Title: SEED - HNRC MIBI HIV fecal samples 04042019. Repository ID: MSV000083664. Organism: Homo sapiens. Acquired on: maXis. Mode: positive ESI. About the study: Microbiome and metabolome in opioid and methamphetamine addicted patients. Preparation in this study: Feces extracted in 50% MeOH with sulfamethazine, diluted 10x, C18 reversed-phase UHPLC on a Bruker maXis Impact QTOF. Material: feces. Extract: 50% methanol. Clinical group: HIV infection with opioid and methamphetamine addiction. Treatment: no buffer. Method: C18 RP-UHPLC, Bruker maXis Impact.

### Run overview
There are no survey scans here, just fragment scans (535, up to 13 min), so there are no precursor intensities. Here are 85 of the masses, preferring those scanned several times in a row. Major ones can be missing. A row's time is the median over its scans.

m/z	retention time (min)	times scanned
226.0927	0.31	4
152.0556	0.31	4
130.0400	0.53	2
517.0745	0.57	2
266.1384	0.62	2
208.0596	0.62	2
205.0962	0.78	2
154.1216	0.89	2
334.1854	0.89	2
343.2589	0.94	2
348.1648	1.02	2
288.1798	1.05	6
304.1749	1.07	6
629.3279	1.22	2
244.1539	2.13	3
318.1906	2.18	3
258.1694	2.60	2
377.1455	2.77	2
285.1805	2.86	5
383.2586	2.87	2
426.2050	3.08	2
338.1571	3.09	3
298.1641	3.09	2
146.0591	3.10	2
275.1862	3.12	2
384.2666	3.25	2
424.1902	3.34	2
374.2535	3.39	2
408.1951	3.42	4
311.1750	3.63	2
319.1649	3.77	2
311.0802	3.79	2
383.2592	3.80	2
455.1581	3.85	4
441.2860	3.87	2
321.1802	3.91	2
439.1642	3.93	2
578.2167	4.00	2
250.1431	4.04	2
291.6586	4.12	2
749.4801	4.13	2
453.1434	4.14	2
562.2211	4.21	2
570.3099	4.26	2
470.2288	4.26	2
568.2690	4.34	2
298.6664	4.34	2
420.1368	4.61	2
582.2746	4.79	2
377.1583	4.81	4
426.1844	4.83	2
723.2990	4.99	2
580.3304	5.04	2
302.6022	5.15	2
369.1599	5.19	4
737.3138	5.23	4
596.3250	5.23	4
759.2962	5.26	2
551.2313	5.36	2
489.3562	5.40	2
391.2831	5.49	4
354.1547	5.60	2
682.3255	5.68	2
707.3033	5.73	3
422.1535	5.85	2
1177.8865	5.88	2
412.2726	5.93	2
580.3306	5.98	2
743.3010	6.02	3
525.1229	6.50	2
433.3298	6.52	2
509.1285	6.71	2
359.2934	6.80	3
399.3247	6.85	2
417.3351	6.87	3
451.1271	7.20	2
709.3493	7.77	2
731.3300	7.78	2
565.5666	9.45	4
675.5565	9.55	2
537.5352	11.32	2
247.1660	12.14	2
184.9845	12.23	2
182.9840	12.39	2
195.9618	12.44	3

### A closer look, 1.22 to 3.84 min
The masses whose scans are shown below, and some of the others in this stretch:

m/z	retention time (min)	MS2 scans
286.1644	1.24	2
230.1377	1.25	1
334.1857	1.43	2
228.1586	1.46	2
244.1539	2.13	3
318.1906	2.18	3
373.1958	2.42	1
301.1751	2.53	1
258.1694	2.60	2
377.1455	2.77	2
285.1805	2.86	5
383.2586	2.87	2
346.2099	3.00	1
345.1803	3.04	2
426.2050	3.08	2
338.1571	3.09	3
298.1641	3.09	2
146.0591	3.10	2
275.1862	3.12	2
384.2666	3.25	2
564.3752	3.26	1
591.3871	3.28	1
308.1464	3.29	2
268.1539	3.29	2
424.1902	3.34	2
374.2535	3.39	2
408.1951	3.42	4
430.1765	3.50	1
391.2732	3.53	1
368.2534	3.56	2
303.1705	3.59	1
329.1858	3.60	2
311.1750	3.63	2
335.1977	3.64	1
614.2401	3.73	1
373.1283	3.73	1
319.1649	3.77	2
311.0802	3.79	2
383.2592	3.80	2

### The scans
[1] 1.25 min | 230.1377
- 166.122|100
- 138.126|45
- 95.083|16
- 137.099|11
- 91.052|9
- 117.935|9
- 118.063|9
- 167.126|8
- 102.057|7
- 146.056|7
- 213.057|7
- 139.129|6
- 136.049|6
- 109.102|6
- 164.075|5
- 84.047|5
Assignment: Ion formula probably C11H20NO4+. This spectrum alone may not be enough to confirm it. (p = 0.84).
Fragment ions:
  166.122 C10H16NO+
  138.126 C9H16N+
Candidates for C11H19NO4 [M+H]+, with the chance of each:
  O=C(O)CNCC1(CC(=O)O)CCCCC1 (in silico), p=12%
  something else, p=88%

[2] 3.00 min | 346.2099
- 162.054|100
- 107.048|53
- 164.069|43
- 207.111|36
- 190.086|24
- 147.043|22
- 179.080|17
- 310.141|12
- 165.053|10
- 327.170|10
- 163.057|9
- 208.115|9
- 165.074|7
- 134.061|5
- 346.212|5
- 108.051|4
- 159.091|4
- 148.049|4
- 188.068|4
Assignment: Ion formula C19H28N3O3+; adduct and structure open. (p = 0.92). Class: Benzene and substituted derivatives.
Fragment ions:
  346.212 C19H28N3O3+ (precursor)
  207.111 C11H15N2O2+
  179.080 C9H11N2O2+
  165.053 C9H9O3+
  164.069 C9H10NO2+
  162.054 C9H8NO2+
  159.091 C10H11N2+
  148.049 C7H6N3O+
  147.043 C9H7O2+
  107.048 C7H7O+

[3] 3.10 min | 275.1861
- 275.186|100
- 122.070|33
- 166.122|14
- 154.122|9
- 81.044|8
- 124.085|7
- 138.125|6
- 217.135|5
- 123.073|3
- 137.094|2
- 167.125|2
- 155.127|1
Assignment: Formula candidates: C15H23N4O+, score 0.82. The first would be C15H22N4O as [M+H]+. Assuming C15H23N4O+: assigned ions: 166.122 C10H16NO+, 154.122 C9H16NO+, 124.085 C6H10N3+, 122.070 C6H8N3+, 81.044 C4H5N2+.

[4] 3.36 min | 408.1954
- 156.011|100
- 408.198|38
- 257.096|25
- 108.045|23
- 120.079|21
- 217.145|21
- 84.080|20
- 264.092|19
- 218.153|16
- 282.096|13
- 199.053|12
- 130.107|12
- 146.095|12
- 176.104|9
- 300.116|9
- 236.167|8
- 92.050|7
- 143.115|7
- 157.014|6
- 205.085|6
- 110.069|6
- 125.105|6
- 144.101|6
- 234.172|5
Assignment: Likely formula C20H29N3O4S ([M+H]+, ion C20H30N3O4S+). (p = 0.78). Class: Benzene and substituted derivatives.
Fragment ions:
  218.153 C14H20NO+
  217.145 C14H19NO+•
  205.085 C12H13O3+
  156.011 C6H6NO2S+
  146.095 C10H12N+
  144.101 C7H14NO2+
  120.079 C8H10N+
  84.080 C5H10N+
Candidates for C20H29N3O4S [M+H]+, with the chance of each:
  CC(C)(O)CN(CC(O)C(N)Cc1ccccc1)S(=O)(=O)c1ccc(N)cc1, p=23%
  CC(CO)CN(CC(O)C(N)Cc1ccccc1)S(=O)(=O)c1ccc(N)cc1 (in silico), p=8%
  something else, p=69%

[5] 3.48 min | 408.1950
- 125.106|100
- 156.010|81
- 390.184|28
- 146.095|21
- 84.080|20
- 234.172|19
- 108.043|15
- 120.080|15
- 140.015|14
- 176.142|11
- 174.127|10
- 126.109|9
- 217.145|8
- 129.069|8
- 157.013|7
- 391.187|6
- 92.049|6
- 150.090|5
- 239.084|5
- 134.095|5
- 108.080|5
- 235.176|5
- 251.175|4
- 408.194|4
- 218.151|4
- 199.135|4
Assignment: Tentatively CC(C)(O)CN(CC(O)C(N)Cc1ccccc1)S(=O)(=O)c1ccc(N)cc1 (C20H29N3O4S, [M+H]+). (p = 0.54). Class: Benzene and substituted derivatives.
Fragment ions:
  408.194 C20H30N3O4S+ (precursor)
  390.184 C20H28N3O3S+
  251.175 C14H23N2O2+
  239.084 C11H15N2O2S+
  234.172 C14H22N2O+•
  218.151 C14H20NO+
  176.142 C12H18N+
  174.127 C12H16N+
  156.010 C6H6NO2S+
  150.090 C9H12NO+
  146.095 C10H12N+
  140.015 C6H6NOS+
  134.095 C9H12N+
  129.069 C10H9+
  125.106 C7H13N2+
  120.080 C8H10N+
  108.080 C7H10N+
  108.043 C6H6NO+
  92.049 C6H6N+
  84.080 C5H10N+
Candidates for C20H29N3O4S [M+H]+, with the chance of each:
  CC(C)(O)CN(CC(O)C(N)Cc1ccccc1)S(=O)(=O)c1ccc(N)cc1, p=54%
  something else, p=46%

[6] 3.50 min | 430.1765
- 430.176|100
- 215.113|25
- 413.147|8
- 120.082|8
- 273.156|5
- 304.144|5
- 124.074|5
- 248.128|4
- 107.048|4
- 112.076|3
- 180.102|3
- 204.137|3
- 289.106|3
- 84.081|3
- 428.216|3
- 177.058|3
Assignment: Comes out with scan 5, and together they fit one molecule, C20H29N3O4S, as [M+H]+ there and [M+Na]+ here. Tentatively CC(C)(O)CN(CC(O)C(N)Cc1ccccc1)S(=O)(=O)c1ccc(N)cc1 (C20H29N3O4S, [M+Na]+). (p = 0.57). Class: Benzene and substituted derivatives. Another ion of the same compound would help confirm this.
Fragment ions:
  430.176 C20H29N3NaO4S+ (precursor)
  413.147 C20H26N2NaO4S+
  273.156 C14H22N2NaO2+
  248.128 C11H22NO3S+
  215.113 C11H16N2NaO+
  204.137 C13H18NO+
  177.058 C7H13O3S+
  112.076 C6H10NO+
  107.048 C7H7O+

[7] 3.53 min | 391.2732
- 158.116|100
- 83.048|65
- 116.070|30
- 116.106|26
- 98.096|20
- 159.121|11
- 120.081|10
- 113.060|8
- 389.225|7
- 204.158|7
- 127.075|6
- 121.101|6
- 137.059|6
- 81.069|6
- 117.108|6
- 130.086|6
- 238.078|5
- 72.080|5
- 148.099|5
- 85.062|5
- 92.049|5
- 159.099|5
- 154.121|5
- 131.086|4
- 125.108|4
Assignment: Small ions: 130.086 C6H12NO2+, 127.075 C7H11O2+, 120.081 C8H10N+, 116.106 C6H14NO+, 116.070 C5H10NO2+, 98.096 C6H12N+, 81.069 C6H9+, 72.080 C4H10N+.

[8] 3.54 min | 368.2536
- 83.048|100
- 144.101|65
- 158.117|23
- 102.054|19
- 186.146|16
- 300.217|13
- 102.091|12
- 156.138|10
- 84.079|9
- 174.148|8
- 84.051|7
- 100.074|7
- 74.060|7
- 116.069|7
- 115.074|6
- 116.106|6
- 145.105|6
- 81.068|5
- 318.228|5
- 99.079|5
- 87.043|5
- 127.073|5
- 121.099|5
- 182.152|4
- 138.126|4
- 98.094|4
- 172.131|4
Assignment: Formula candidates: C19H34N3O4+, score 0.32. Small ions: 174.148 C9H20NO2+, 158.117 C8H16NO2+, 156.138 C9H18NO+, 116.069 C5H10NO2+, 102.091 C5H12NO+, 102.054 C4H8NO2+, 84.079 C5H10N+, 74.060 C3H8NO+.

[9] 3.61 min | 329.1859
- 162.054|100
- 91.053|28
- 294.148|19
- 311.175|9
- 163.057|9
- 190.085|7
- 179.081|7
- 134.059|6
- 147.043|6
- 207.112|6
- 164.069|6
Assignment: Putatively labetalol (C19H24N2O3, [M+H]+): CC(CCc1ccccc1)NCC(O)c1ccc(O)c(C(N)=O)c1. Belongs to Benzenoids / Benzene and substituted derivatives.
Fragment ions:
  311.175 C19H23N2O2+
  294.148 C19H20NO2+
  207.112 C11H15N2O2+
  190.085 C11H12NO2+
  179.081 C9H11N2O2+
  164.069 C9H10NO2+
  162.054 C9H8NO2+
  147.043 C9H7O2+
  134.059 C8H8NO+
  91.053 C7H7+ benzyl/tropylium

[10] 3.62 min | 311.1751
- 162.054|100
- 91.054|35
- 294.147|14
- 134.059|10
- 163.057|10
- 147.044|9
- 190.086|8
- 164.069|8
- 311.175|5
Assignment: Comes out with scan 9, and the two masses fit one molecule, C19H24N2O3, as [M+H]+ there and [M+H-H2O]+ here. The ion is then C19H23N2O2+.
Fragment ions:
  311.175 C19H23N2O2+ (precursor)
  294.147 C19H20NO2+
  190.086 C11H12NO2+
  164.069 C9H10NO2+
  162.054 C9H8NO2+
  147.044 C9H7O2+
  134.059 C8H8NO+
  91.054 C7H7+

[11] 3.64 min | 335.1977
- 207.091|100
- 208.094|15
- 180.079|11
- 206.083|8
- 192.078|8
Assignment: Likely formula C19H22N6 ([M+H]+, ion C19H23N6+). (p = 0.97).
Fragment ions:
  207.091 C14H11N2+
  192.078 C14H10N+
  180.079 C13H10N+
Candidates for C19H22N6 [M+H]+, with the chance of each:
  CCCCC(N)=NCc1ccc(-c2ccccc2-c2nn[nH]n2)cc1, p=29%
  CN1CCN(Cc2ccc(-c3ccccc3-c3nn[nH]n3)cc2)CC1, p=17%
  something else, p=54%

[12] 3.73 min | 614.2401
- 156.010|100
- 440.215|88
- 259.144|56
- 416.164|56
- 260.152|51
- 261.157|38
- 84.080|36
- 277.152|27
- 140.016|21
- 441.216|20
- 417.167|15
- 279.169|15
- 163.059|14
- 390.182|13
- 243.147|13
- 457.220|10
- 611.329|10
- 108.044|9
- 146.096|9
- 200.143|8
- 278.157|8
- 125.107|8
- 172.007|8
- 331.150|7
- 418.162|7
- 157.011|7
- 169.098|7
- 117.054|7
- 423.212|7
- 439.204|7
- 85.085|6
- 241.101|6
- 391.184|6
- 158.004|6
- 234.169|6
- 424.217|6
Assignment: Small ions: 146.096 C10H12N+, 125.107 C7H13N2+, 117.054 C5H9O3+, 84.080 C5H10N+. Commonly read as 84.080 (lysine or pipecolate immonium), though other structures fit.

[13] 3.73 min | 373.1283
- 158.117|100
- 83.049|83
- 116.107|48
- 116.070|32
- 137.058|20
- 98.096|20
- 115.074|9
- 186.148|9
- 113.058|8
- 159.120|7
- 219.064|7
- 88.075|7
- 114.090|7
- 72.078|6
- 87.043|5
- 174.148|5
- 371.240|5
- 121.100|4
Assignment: Ion formula probably C20H21O7+. This scan alone may not settle the call. Much of the strong signal is not assigned to this ion.

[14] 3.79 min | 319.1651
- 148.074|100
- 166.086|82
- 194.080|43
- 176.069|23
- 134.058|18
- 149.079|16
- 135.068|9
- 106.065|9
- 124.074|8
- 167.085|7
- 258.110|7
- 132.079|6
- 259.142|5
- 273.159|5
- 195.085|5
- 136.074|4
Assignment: Likely formula C17H22N2O4 ([M+H]+, ion C17H23N2O4+). (p = 0.87).
Fragment ions:
  273.159 C16H21N2O2+
  259.142 C15H19N2O2+
  258.110 C15H16NO3+
  194.080 C10H12NO3+
  176.069 C10H10NO2+
  167.085 C13H11+
  166.086 C9H12NO2+
  148.074 C9H10NO+
  134.058 C8H8NO+
  124.074 C7H10NO+
  106.065 C7H8N+

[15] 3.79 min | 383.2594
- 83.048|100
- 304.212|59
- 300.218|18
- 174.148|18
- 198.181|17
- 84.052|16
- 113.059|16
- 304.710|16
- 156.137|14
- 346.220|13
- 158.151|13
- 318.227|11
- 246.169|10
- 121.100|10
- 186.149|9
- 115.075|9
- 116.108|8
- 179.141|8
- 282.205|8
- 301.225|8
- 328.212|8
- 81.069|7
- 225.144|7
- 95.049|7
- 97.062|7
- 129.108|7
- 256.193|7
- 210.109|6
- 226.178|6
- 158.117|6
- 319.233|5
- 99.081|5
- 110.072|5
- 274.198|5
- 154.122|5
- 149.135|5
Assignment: Small ions: 174.148 C9H20NO2+, 158.117 C8H16NO2+, 154.122 C9H16NO+, 121.100 C9H13+, 115.075 C6H11O2+, 113.059 C6H9O2+, 95.049 C6H7O+, 81.069 C6H9+.

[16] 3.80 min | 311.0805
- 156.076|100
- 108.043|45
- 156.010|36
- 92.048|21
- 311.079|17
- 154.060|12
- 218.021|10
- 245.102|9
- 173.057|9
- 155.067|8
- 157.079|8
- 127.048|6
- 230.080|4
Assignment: Likely Sulfadimethoxine, COc1cc(NS(=O)(=O)c2ccc(N)cc2)nc(OC)n1 (C12H14N4O4S, [M+H]+). (p = 0.79).
Fragment ions:
  311.079 C12H15N4O4S+ (precursor)
  245.102 C12H13N4O2+
  218.021 C6H8N3O4S+ (*S(=O)(=O)Nc1cc(OC)nc(OC)n1)
  156.076 C6H10N3O2+ (*Nc1cc(OC)nc(OC)n1)
  156.010 C6H6NO2S+ (*S(=O)(=O)c1ccc(N)cc1)
  154.060 C6H8N3O2+ (*Nc1cc(OC)nc(OC)n1)
  127.048 C5H7N2O2+
  108.043 C6H6NO+
  92.048 C6H6N+ (*c1ccc(N)cc1)
Candidates for C12H14N4O4S [M+H]+, with the chance of each:
  Sulfadimethoxine, COc1cc(NS(=O)(=O)c2ccc(N)cc2)nc(OC)n1, p=79%
  sulphamoprine, COc1cc(OC)nc(NS(=O)(=O)c2ccc(N)cc2)n1, p=9%
  Sulfadoxine, COc1ncnc(NS(=O)(=O)c2ccc(N)cc2)c1OC, p=5%
  something else, p=7%

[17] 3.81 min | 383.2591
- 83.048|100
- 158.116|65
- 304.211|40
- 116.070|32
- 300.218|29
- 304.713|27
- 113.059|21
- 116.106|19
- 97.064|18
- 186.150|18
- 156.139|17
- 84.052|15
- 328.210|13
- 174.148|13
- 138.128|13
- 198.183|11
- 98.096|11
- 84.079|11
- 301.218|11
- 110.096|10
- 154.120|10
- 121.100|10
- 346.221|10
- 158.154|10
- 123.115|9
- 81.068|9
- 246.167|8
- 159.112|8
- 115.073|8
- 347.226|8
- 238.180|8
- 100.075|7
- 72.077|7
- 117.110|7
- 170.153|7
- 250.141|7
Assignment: Small ions: 174.148 C9H20NO2+, 170.153 C10H20NO+, 121.100 C9H13+, 116.070 C5H10NO2+, 110.096 C7H12N+, 98.096 C6H12N+.

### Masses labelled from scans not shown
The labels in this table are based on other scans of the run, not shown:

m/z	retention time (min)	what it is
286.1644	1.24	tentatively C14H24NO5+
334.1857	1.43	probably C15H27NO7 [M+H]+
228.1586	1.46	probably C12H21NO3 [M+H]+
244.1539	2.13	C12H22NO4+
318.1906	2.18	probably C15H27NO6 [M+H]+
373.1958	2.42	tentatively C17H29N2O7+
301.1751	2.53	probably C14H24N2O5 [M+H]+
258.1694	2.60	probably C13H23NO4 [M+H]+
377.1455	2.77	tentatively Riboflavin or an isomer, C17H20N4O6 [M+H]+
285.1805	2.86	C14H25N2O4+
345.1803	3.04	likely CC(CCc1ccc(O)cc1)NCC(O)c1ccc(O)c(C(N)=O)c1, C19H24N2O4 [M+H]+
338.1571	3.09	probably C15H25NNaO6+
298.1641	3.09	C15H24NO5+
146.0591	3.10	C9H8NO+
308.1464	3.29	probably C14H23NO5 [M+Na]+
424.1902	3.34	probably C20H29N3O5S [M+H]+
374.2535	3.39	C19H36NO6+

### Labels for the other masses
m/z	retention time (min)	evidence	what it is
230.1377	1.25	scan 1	tentatively C11H20NO4+
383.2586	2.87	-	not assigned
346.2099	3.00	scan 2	C19H28N3O3+
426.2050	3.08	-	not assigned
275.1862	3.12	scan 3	not assigned
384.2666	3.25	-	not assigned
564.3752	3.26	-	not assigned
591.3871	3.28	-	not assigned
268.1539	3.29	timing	probably [M+H-H2O]+ of the molecule that gives 308.1464 (C14H23NO5)
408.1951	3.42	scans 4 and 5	tentatively CC(C)(O)CN(CC(O)C(N)Cc1ccccc1)S(=O)(=O)c1ccc(N)cc1, C20H29N3O4S [M+H]+
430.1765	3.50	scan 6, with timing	probably [M+Na]+ of the molecule that gives 408.1951 (C20H29N3O4S)
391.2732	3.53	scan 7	not assigned
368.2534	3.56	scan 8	not assigned
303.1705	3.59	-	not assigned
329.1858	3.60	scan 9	putatively labetalol, C19H24N2O3 [M+H]+
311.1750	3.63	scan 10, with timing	probably [M+H-H2O]+ of the molecule that gives 329.1858 (putatively labetalol)
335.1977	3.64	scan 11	probably C19H22N6 [M+H]+
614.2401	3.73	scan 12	not assigned
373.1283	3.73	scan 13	tentatively C20H21O7+ (the spectrum may be mixed)
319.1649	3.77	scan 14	probably C17H22N2O4 [M+H]+
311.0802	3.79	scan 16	likely Sulfadimethoxine, C12H14N4O4S [M+H]+, often an added standard
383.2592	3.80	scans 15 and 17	not assigned

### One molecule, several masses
- At 3.29 min, 2 masses probably come from one molecule, C14H23NO5: 308.1464 [M+Na]+ and 268.1539 [M+H-H2O]+.
- At 3.42 min, 2 masses probably come from one molecule, tentatively CC(C)(O)CN(CC(O)C(N)Cc1ccccc1)S(=O)(=O)c1ccc(N)cc1 (C20H29N3O4S): 408.1951 [M+H]+ and 430.1765 [M+Na]+.
- At 3.60 min, 2 masses probably come from one molecule, putatively labetalol (C19H24N2O3): 329.1858 [M+H]+ and 311.1750 [M+H-H2O]+.